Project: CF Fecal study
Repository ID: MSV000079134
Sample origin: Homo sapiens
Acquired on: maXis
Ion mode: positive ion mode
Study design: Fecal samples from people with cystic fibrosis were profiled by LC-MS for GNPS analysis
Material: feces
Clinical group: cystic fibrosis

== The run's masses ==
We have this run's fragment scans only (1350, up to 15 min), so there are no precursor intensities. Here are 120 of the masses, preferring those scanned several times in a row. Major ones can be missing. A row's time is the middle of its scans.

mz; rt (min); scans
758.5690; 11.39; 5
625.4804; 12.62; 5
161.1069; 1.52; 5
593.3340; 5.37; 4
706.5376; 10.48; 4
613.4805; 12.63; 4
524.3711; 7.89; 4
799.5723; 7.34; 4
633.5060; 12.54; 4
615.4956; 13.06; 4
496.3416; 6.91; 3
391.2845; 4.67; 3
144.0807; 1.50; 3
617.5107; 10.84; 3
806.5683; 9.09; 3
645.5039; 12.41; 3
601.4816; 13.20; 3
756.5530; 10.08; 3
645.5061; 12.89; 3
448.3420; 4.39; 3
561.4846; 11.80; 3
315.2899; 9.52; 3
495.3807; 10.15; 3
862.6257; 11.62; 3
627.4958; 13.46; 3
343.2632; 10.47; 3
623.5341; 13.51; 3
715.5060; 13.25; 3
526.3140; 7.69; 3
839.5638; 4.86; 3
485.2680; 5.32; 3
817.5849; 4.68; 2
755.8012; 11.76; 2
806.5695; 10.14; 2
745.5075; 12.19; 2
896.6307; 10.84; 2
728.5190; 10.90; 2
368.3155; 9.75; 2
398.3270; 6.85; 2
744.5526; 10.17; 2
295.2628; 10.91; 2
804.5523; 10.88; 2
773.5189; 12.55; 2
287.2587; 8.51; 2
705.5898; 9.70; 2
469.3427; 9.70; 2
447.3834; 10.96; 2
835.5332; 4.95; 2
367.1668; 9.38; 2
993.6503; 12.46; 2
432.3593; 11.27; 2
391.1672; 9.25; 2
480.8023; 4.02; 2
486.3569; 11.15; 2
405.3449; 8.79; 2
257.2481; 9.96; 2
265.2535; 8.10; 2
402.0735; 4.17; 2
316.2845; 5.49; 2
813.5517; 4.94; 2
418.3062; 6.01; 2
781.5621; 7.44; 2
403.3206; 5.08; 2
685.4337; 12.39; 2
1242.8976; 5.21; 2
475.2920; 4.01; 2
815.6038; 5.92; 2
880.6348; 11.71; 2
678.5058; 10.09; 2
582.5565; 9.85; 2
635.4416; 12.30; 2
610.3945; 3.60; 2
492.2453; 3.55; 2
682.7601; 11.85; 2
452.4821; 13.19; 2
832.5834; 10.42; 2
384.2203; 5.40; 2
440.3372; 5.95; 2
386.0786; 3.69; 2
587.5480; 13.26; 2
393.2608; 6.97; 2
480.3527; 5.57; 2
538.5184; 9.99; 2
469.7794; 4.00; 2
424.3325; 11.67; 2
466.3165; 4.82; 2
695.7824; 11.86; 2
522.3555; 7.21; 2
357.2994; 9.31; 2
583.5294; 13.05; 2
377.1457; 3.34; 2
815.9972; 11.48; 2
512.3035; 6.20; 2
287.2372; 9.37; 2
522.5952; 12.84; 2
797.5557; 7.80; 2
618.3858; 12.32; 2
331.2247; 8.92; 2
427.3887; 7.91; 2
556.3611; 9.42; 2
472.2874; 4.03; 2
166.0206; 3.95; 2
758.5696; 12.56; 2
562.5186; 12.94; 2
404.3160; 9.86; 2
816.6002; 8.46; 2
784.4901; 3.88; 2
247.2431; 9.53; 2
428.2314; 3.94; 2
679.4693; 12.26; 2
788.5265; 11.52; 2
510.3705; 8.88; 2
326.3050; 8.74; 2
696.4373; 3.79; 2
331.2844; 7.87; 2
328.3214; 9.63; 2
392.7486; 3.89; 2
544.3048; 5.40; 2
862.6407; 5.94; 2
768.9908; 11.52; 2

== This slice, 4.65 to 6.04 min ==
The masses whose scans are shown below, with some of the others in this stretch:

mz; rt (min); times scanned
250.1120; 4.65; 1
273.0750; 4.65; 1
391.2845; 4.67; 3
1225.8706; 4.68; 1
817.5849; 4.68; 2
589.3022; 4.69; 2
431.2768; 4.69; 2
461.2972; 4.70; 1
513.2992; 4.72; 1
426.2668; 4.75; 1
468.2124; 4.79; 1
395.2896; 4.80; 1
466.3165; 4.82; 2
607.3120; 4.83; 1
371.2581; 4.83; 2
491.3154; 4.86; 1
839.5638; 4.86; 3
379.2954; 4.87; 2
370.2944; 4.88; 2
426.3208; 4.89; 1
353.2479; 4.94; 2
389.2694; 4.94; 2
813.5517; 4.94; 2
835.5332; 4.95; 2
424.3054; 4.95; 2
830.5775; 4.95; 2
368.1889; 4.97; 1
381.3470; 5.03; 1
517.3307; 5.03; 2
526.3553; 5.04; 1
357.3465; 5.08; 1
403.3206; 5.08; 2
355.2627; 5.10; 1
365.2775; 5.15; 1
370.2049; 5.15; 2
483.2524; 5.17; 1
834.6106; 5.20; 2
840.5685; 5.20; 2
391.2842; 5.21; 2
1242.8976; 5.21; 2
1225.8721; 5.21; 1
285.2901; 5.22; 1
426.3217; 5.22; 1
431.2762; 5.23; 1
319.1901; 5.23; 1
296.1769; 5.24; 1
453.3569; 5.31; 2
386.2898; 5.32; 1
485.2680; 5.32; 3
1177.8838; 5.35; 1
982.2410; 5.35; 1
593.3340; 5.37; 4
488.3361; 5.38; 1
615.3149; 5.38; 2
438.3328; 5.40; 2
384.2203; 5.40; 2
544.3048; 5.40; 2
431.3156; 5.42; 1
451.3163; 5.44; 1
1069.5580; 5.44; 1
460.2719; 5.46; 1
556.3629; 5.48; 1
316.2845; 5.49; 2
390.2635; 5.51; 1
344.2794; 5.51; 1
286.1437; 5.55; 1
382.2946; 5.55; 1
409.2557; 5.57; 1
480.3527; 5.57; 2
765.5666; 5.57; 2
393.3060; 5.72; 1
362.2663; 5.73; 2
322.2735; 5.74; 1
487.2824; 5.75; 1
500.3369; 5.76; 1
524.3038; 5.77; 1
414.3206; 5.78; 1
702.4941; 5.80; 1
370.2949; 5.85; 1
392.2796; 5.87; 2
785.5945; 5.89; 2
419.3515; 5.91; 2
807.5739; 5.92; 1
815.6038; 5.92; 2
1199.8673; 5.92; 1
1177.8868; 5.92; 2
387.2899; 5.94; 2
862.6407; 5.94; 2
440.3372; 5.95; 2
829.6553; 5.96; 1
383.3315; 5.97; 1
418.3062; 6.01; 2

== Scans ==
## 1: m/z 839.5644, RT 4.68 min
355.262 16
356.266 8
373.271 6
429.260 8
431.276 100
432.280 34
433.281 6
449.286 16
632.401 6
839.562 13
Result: Ion formula C48H80NaO10+; adduct and structure open. Confidence 1.00. Class: Steroids and steroid derivatives.
Peak assignments:
  m/z 449.286 C24H42NaO6+
  m/z 839.562 C48H80NaO10+ precursor

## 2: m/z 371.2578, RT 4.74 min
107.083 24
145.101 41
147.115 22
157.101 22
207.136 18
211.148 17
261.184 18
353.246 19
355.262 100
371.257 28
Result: Ion formula C24H35O3+; adduct and structure open. A better scan would help confirm this.

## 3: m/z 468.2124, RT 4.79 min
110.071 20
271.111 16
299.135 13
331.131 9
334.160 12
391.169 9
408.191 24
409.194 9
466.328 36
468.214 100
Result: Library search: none. No confident formula. Precursor loses C2H4O2 to 408.191. Low-mass fragments fit 110.071 C5H8N3+.

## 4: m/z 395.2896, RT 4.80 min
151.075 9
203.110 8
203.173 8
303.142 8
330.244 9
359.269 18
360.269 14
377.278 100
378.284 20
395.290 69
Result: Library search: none. No confident formula. Precursor loses H2O to 377.278, 2 H2O to 359.269.

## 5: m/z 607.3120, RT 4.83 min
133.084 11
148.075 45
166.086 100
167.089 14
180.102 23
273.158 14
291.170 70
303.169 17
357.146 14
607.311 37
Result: Ion formula probably C33H43N4O7+. Confidence 0.88. Class: Tetrapyrroles and derivatives.
Peak assignments:
  m/z 148.075 C9H10NO+
  m/z 166.086 C9H12NO2+
  m/z 180.102 C10H14NO2+
  m/z 273.158 C16H21N2O2+
  m/z 291.170 C16H23N2O3+
  m/z 303.169 C17H23N2O3+
  m/z 607.311 C33H43N4O7+ precursor

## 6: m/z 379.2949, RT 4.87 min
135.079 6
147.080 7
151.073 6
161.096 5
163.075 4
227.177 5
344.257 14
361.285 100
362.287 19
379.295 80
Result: Ion C22H39N2O3+, likely [M+H]+ of C22H38N2O3; structure open. Confidence 0.78.
Peak assignments:
  m/z 135.079 C9H11O+
  m/z 147.080 C10H11O+
  m/z 161.096 C11H13O+
  m/z 163.075 C10H11O2+
  m/z 344.257 C22H34NO2+ (H2O + NH3 lost)
  m/z 361.285 C22H37N2O2+ (H2O lost)
  m/z 379.295 C22H39N2O3+ precursor

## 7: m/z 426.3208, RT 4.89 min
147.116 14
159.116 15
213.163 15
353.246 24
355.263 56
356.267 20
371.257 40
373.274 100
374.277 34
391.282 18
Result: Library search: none. Formula candidates: C24H44NO5+ 0.54. Top candidate: [M+NH4]+ of C24H40O5. If C24H44NO5+: assigned product ions: 391.282 C24H39O4+, 373.274 C24H37O3+, 355.263 C24H35O2+, 213.163 C16H21+, 159.116 C12H15+, 147.116 C11H15+. Precursor loses H2O + NH3 to 391.282.

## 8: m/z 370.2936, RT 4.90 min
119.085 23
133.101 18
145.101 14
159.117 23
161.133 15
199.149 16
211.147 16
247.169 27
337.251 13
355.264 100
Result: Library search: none. No confident formula. Low-mass fragments fit 161.133 C12H17+, 159.117 C12H15+, 145.101 C11H13+, 133.101 C10H13+, 119.085 C9H11+.

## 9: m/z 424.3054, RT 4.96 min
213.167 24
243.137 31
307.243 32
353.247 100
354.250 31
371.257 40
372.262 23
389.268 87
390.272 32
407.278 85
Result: [M+NH4]+ of C24H38O5, probably 3-alpha-7-beta-12-keto, CC(CCC(=O)O)C1CCC2C3C(O)CC4CC(O)CCC4(C)C3CC(=O)C12C. Confidence 0.78. Class: Steroids and steroid derivatives.
Structure candidates for C24H38O5 [M+NH4]+, most likely first:
  3-alpha-7-beta-12-keto, CC(CCC(=O)O)C1CCC2C3C(O)CC4CC(O)CCC4(C)C3CC(=O)C12C, p=78%
  something else, p=22%
Peak assignments:
  m/z 307.243 C23H31+
  m/z 353.247 C24H33O2+
  m/z 371.257 C24H35O3+ (2 H2O + NH3 lost)
  m/z 389.268 C24H37O4+ (H2O + NH3 lost)
  m/z 407.278 C24H39O5+ (NH3 lost)

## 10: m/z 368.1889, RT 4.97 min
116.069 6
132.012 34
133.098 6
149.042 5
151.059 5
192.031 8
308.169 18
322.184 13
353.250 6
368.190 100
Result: Ion formula probably C19H30NO4S+. The call may need more than this one scan.

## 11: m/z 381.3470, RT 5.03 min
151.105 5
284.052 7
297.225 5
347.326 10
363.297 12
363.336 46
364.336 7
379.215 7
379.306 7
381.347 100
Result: Ion formula probably C23H45N2O2+.

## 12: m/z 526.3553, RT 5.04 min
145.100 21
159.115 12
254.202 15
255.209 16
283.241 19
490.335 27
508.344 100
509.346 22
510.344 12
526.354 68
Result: Ion C29H52NO5S+, likely [M+H]+ of C29H51NO5S; structure open. Confidence 0.83. Class: Steroids and steroid derivatives.
Peak assignments:
  m/z 145.100 C11H13+
  m/z 254.202 C19H26+•
  m/z 283.241 C21H31+
  m/z 490.335 C29H48NO3S+ (2 H2O lost)
  m/z 508.344 C29H50NO4S+ (H2O lost)
  m/z 526.354 C29H52NO5S+ precursor

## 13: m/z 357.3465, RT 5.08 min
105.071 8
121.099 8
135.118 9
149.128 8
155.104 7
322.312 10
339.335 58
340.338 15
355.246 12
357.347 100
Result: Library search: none. Formula candidates: C21H45N2O2+ 0.83. Top candidate: [M+H]+ of C21H44N2O2. If C21H45N2O2+: assigned product ions: 339.335 C21H43N2O+, 149.128 C6H17N2O2+. Precursor loses H2O to 339.335.

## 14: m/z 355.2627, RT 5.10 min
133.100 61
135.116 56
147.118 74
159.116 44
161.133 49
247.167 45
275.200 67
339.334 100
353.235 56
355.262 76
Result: Ion formula probably C24H35O2+.

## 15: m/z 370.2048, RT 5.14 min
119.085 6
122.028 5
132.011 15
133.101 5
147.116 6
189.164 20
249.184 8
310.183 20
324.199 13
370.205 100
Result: Ion C19H32NO4S+, likely [M+H]+ of C19H31NO4S; structure open. Confidence 0.88. Class: Carboxylic acids and derivatives.
Peak assignments:
  m/z 119.085 C9H11+
  m/z 132.011 C4H6NO2S+
  m/z 133.101 C10H13+
  m/z 147.116 C11H15+
  m/z 189.164 C14H21+
  m/z 249.184 C16H25O2+
  m/z 310.183 C17H28NO2S+ (C2H4O2 lost)
  m/z 324.199 C18H30NO2S+ (CH2O2 lost)
  m/z 370.205 C19H32NO4S+ precursor

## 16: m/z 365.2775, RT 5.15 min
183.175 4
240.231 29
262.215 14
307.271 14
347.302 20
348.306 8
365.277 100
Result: Likely Lauramidopropyl betaine, CCCCCCCCCCCC(=O)NCCC[N+](C)(C)CC(=O)[O-] or a close isomer (C19H38N2O3, [M+Na]+). Confidence 0.90. Class: Carboxylic acids and derivatives.
Peak assignments:
  m/z 183.175 C12H23O+
  m/z 240.231 C15H30NO+
  m/z 307.271 C17H36N2NaO+ (C2H2O2 lost)
  m/z 365.277 C19H38N2NaO3+ precursor

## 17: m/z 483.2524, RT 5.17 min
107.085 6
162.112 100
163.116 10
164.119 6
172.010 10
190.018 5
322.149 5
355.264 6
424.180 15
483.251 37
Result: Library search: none. No confident formula. Precursor loses C3H9N to 424.180. Low-mass fragments fit 107.085 C8H11+.

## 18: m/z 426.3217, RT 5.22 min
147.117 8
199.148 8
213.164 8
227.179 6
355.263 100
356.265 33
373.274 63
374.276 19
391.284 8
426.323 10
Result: [M+NH4]+, C24H40O5, CC(CCC(=O)O)C1CCC2C3C(O)CC4CC(O)CCC4(C)C3CC(O)C12C, cholic acid [level 2].
Peak assignments:
  m/z 147.117 C11H15+
  m/z 199.148 C15H19+
  m/z 213.164 C16H21+
  m/z 227.179 C17H23+
  m/z 355.263 C24H35O2+
  m/z 373.274 C24H37O3+ (2 H2O + NH3 lost)
  m/z 391.284 C24H39O4+ (H2O + NH3 lost)
  m/z 426.323 C24H44NO5+ precursor

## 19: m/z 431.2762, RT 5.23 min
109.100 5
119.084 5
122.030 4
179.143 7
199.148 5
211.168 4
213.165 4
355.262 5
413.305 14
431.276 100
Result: Elutes with scan 18, and together they fit one molecule, C24H40O5, as [M+NH4]+ there and [M+Na]+ here. That would make the ion C24H40NaO5+.

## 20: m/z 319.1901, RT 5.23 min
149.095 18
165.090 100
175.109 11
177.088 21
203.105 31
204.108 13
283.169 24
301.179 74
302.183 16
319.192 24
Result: Ion C19H27O4+, likely [M+H]+ of C19H26O4; structure open. Confidence 0.85.
Structure candidates for C19H26O4 [M+H]+, most likely first:
  Cc1c(C)c2c(c(C)c1O)C=CC(C)(CCCC(C)C(=O)O)O2 (in silico), p=11%
  something else, p=89%
Peak assignments:
  m/z 149.095 C10H13O+
  m/z 165.090 C10H13O2+
  m/z 203.105 C13H15O2+
  m/z 283.169 C19H23O2+ (2 H2O lost)
  m/z 301.179 C19H25O3+ (H2O lost)
  m/z 319.192 C19H27O4+ precursor

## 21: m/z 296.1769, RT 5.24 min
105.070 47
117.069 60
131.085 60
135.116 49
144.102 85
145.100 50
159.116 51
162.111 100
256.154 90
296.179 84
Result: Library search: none. No confident formula. Low-mass fragments fit 145.100 C11H13+, 135.116 C10H15+, 131.085 C10H11+, 117.069 C9H9+, 105.070 C8H9+.

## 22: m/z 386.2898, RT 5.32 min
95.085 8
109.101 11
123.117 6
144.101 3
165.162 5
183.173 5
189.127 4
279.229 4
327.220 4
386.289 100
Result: Ion C21H40NO5+, likely [M+H]+ of C21H39NO5; structure open. Confidence 0.78.
Peak assignments:
  m/z 95.085 C7H11+
  m/z 109.101 C8H13+
  m/z 123.117 C9H15+
  m/z 144.101 C7H14NO2+
  m/z 183.173 C12H23O+
  m/z 189.127 C13H17O+
  m/z 386.289 C21H40NO5+ precursor

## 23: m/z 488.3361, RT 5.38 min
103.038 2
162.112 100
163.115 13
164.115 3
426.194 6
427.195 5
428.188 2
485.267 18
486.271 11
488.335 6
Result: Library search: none. Formula candidates: C29H46NO5+ 0.55. Top candidate: [M+H]+ of C29H45NO5.

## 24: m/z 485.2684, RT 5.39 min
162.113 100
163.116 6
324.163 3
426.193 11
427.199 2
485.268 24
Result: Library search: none. No confident formula. Precursor loses C3H9N to 426.193. Low-mass fragments fit 162.113 C7H16NO3+.

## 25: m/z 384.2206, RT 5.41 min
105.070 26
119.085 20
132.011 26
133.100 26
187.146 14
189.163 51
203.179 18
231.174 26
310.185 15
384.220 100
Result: Ion formula probably C20H34NO4S+. Confidence 0.78.
Peak assignments:
  m/z 105.070 C8H9+
  m/z 119.085 C9H11+
  m/z 132.011 C4H6NO2S+
  m/z 133.100 C10H13+
  m/z 189.163 C14H21+
  m/z 203.179 C15H23+
  m/z 231.174 C16H23O+
  m/z 384.220 C20H34NO4S+ precursor

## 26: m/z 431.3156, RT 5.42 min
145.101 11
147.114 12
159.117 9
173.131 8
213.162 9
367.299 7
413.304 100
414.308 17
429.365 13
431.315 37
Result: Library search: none. Formula candidates: C27H43O4+ 0.95. If C27H43O4+: peaks explained: 413.304 C27H41O3+, 367.299 C26H39O+, 173.131 C13H17+, 159.117 C12H15+, 145.101 C11H13+. Precursor loses H2O to 413.304.

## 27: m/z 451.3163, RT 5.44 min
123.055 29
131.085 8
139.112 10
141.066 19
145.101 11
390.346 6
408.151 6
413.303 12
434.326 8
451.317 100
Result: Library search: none. No confident formula. Low-mass fragments fit 145.101 C11H13+, 139.112 C9H15O+, 131.085 C10H11+.

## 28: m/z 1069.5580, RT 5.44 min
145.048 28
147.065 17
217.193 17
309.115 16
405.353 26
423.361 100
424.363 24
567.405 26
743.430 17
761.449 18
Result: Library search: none. No confident formula.

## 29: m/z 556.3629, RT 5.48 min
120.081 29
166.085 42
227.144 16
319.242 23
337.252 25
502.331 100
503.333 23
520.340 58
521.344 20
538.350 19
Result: Formula C33H49NO6, ion [M+H]+. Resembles Phe-CA (CC(CCC(=O)NC(Cc1ccccc1)C(=O)O)C1CCC2C3C(O)CC4CC(O)CCC4(C)C3CC(O)C12C) but not peak for peak; possibly an isomer.
Peak assignments:
  m/z 120.081 C8H10N+
  m/z 166.085 C9H12NO2+
  m/z 227.144 C16H19O+
  m/z 319.242 C24H31+
  m/z 337.252 C24H33O+
  m/z 502.331 C33H44NO3+ (3 H2O lost)
  m/z 520.340 C33H46NO4+ (2 H2O lost)

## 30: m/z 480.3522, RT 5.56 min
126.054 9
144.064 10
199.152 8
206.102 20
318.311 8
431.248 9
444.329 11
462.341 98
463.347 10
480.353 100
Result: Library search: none. No confident formula. Precursor loses H2O to 462.341, 2 H2O to 444.329. Low-mass fragments fit 144.064 C6H10NO3+.

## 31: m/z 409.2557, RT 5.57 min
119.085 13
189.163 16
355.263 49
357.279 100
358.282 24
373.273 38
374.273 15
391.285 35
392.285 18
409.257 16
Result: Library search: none. No confident formula. Low-mass fragments fit 119.085 C9H11+.

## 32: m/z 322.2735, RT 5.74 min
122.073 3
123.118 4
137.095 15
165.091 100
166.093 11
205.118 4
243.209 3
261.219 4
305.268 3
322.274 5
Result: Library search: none. Formula candidates: C20H36NO2+ 0.73. Top candidate: [M+H]+ of C20H35NO2. If C20H36NO2+: assigned product ions: 261.219 C18H29O+, 165.091 C10H13O2+, 137.095 C9H13O+.

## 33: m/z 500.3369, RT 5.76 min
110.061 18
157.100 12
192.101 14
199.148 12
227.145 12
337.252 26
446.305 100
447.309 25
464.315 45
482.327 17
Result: Ion formula C30H46NO5+; adduct and structure open. Confidence 1.00. Class: Steroids and steroid derivatives.
Peak assignments:
  m/z 110.061 C6H8NO+
  m/z 157.100 C12H13+
  m/z 192.101 C11H14NO2+
  m/z 199.148 C15H19+
  m/z 337.252 C24H33O+
  m/z 446.305 C30H40NO2+ (3 H2O lost)
  m/z 464.315 C30H42NO3+ (2 H2O lost)
  m/z 482.327 C30H44NO4+ (H2O lost)

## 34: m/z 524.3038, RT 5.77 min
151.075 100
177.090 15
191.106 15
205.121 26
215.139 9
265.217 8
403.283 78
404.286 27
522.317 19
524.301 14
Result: Ion formula probably C28H46NO6S+. Confidence 0.76.
Peak assignments:
  m/z 151.075 C9H11O2+
  m/z 177.090 C11H13O2+
  m/z 191.106 C12H15O2+
  m/z 205.121 C13H17O2+
  m/z 265.217 C17H29O2+
  m/z 403.283 C25H39O4+
  m/z 524.301 C28H46NO6S+ precursor

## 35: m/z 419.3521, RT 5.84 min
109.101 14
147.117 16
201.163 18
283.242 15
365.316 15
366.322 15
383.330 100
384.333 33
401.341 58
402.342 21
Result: Ion formula probably C27H47O3+. A better scan would help confirm this. Confidence 0.85.
Peak assignments:
  m/z 109.101 C8H13+
  m/z 147.117 C11H15+
  m/z 201.163 C15H21+
  m/z 383.330 C27H43O+ (2 H2O lost)
  m/z 401.341 C27H45O2+ (H2O lost)

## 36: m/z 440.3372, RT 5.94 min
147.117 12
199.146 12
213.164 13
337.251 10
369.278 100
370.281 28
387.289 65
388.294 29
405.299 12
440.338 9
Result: Likely Cholic Acid, Methyl Ester, COC(=O)CCC(C)C1CCC2C3C(O)CC4CC(O)CCC4(C)C3CC(O)C12C or a close isomer (C25H42O5, [M+NH4]+). Confidence 0.78.
Structure candidates for C25H42O5 [M+NH4]+, most likely first:
  Cholic Acid, Methyl Ester, COC(=O)CCC(C)C1CCC2C3C(O)CC4CC(O)CCC4(C)C3CC(O)C12C, p=6%
  COC(=O)CCC(C)C1CC(O)C2C3C(O)CC4CC(O)CCC4(C)C3CCC12C, p=4%
  something else, p=90%
Peak assignments:
  m/z 147.117 C11H15+
  m/z 213.164 C16H21+
  m/z 337.251 C24H33O+
  m/z 369.278 C25H37O2+
  m/z 387.289 C25H39O3+ (2 H2O + NH3 lost)
  m/z 405.299 C25H41O4+ (H2O + NH3 lost)
  m/z 440.338 C25H46NO5+ precursor

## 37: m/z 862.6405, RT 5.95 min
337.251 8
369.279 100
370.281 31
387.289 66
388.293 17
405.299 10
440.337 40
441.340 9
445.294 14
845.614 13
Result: Comes out with scan 36, and the two masses fit one molecule, C25H42O5, as [M+NH4]+ there and [2M+NH4]+ here. Likely Cholic Acid, Methyl Ester, COC(=O)CCC(C)C1CCC2C3C(O)CC4CC(O)CCC4(C)C3CC(O)C12C or a close isomer (C25H42O5, [2M+NH4]+). Confidence 0.73. Class: Steroids and steroid derivatives. Another ion of the same compound would help confirm this.
Peak assignments:
  m/z 337.251 C24H33O+
  m/z 369.279 C25H37O2+
  m/z 387.289 C25H39O3+
  m/z 405.299 C25H41O4+
  m/z 440.337 C25H46NO5+
  m/z 445.294 C27H41O5+
  m/z 845.614 C50H85O10+ (NH3 lost)

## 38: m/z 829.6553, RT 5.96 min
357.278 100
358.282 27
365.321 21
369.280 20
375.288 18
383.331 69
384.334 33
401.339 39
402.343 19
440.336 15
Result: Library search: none. No confident formula.

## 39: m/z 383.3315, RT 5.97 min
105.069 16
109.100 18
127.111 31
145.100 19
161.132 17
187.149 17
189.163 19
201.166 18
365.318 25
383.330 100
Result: Ion formula C27H43O+; adduct and structure open.

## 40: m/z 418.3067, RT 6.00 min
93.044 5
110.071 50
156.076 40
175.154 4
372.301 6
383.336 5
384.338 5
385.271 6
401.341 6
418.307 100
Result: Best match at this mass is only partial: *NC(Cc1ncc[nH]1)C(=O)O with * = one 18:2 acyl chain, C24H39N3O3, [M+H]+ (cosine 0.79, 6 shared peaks). Formula candidates: C24H40N3O3+ 0.76. Top candidate: [M+H]+ of C24H39N3O3. If C24H40N3O3+: assigned product ions: 372.301 C23H38N3O+, 156.076 C6H10N3O2+, 110.071 C5H8N3+, 93.044 C5H5N2+. Precursor loses CH2O2 to 372.301.

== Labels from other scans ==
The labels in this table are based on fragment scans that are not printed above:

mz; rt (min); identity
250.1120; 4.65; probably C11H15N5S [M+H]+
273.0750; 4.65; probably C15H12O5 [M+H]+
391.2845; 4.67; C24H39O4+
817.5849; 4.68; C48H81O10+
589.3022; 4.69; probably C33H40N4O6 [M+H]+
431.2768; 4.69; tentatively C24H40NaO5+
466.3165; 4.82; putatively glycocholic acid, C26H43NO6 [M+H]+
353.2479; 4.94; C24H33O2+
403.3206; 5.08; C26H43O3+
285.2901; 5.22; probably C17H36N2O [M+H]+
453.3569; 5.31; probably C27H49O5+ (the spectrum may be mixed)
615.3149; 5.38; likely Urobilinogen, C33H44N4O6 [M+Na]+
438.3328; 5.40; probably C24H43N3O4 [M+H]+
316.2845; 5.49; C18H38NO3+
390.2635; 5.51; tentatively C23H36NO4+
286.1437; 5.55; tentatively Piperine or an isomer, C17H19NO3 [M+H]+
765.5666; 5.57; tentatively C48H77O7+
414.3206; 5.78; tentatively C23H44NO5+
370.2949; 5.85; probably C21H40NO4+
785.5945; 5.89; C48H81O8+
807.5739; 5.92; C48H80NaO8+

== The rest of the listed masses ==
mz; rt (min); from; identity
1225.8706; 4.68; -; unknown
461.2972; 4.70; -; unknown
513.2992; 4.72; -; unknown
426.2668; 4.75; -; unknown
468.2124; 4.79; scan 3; unknown
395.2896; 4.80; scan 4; unknown
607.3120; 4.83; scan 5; tentatively C33H43N4O7+
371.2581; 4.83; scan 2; probably C24H35O3+
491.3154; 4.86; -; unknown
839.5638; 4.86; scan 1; C48H80NaO10+
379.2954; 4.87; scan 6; probably C22H38N2O3 [M+H]+
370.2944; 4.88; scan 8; unknown
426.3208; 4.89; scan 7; unknown
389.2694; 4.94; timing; probably [M+H-H2O]+ of the molecule that gives 424.3054 (likely 3-alpha-7-beta-12-keto)
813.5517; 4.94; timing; probably [2M+H]+ of the molecule that gives 424.3054 (likely 3-alpha-7-beta-12-keto)
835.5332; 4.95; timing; probably [2M+Na]+ of the molecule that gives 424.3054 (likely 3-alpha-7-beta-12-keto)
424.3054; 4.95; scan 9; likely 3-alpha-7-beta-12-keto, C24H38O5 [M+NH4]+
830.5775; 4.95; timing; probably [2M+NH4]+ of the molecule that gives 424.3054 (likely 3-alpha-7-beta-12-keto)
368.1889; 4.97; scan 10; tentatively C19H30NO4S+
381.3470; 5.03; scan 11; tentatively C23H45N2O2+
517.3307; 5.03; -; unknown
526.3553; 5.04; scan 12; probably C29H51NO5S [M+H]+
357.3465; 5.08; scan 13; unknown
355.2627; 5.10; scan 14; tentatively C24H35O2+
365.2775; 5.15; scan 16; likely Lauramidopropyl betaine or an isomer, C19H38N2O3 [M+Na]+, usually a lab contaminant
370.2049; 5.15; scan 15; probably C19H31NO4S [M+H]+
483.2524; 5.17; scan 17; unknown
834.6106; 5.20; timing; probably [2M+NH4]+ of the molecule that gives 426.3217 (putatively cholic acid)
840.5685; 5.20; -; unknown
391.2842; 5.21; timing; probably [M+H-H2O]+ of the molecule that gives 426.3217 (putatively cholic acid)
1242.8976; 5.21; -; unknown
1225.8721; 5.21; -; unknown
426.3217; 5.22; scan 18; putatively cholic acid, C24H40O5 [M+NH4]+
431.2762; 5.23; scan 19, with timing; probably [M+Na]+ of the molecule that gives 426.3217 (putatively cholic acid)
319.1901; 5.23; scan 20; probably C19H26O4 [M+H]+
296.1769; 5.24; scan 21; unknown
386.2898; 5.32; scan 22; probably C21H39NO5 [M+H]+
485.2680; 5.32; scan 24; unknown
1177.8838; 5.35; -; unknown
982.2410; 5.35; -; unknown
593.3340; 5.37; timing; probably [M+H]+ of the molecule that gives 615.3149 (likely Urobilinogen)
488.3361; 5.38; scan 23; unknown
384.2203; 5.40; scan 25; tentatively C20H34NO4S+
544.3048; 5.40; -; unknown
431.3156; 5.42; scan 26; unknown
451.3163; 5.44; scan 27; unknown
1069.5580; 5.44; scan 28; unknown
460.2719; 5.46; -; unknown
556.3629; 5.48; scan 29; tentatively Phe-CA or an isomer, C33H49NO6 [M+H]+
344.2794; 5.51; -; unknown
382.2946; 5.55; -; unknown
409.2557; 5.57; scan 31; unknown
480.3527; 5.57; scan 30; unknown
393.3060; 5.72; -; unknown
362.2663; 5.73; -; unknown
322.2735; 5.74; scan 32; unknown
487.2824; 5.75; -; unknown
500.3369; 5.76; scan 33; C30H46NO5+
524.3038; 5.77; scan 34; tentatively C28H46NO6S+
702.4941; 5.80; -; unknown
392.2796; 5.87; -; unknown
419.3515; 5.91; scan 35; tentatively C27H47O3+
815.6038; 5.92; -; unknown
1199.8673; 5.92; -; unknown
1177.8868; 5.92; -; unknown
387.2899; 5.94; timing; probably [M+H-2H2O]+ of the molecule that gives 440.3372 (likely Cholic Acid, Methyl Ester or an isomer)
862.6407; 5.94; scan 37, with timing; probably [2M+NH4]+ of the molecule that gives 440.3372 (likely Cholic Acid, Methyl Ester or an isomer)
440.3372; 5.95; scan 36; likely Cholic Acid, Methyl Ester or an isomer, C25H42O5 [M+NH4]+
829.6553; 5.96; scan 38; unknown
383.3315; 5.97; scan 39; probably C27H43O+
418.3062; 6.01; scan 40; unknown

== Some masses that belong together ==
- At 4.95 min, 5 masses probably come from one molecule, likely 3-alpha-7-beta-12-keto (C24H38O5): 424.3054 [M+NH4]+, 389.2694 [M+H-H2O]+, 813.5517 [2M+H]+, 835.5332 [2M+Na]+ and 830.5775 [2M+NH4]+.
- At 5.22 min, 4 masses probably come from one molecule, putatively cholic acid (C24H40O5): 426.3217 [M+NH4]+, 431.2762 [M+Na]+, 391.2842 [M+H-H2O]+ and 834.6106 [2M+NH4]+.
- At 5.38 min, 2 masses probably come from one molecule, likely Urobilinogen (C33H44N4O6): 615.3149 [M+Na]+ and 593.3340 [M+H]+.
- At 5.95 min, 3 masses probably come from one molecule, likely Cholic Acid, Methyl Ester or an isomer (C25H42O5): 440.3372 [M+NH4]+, 387.2899 [M+H-2H2O]+ and 862.6407 [2M+NH4]+.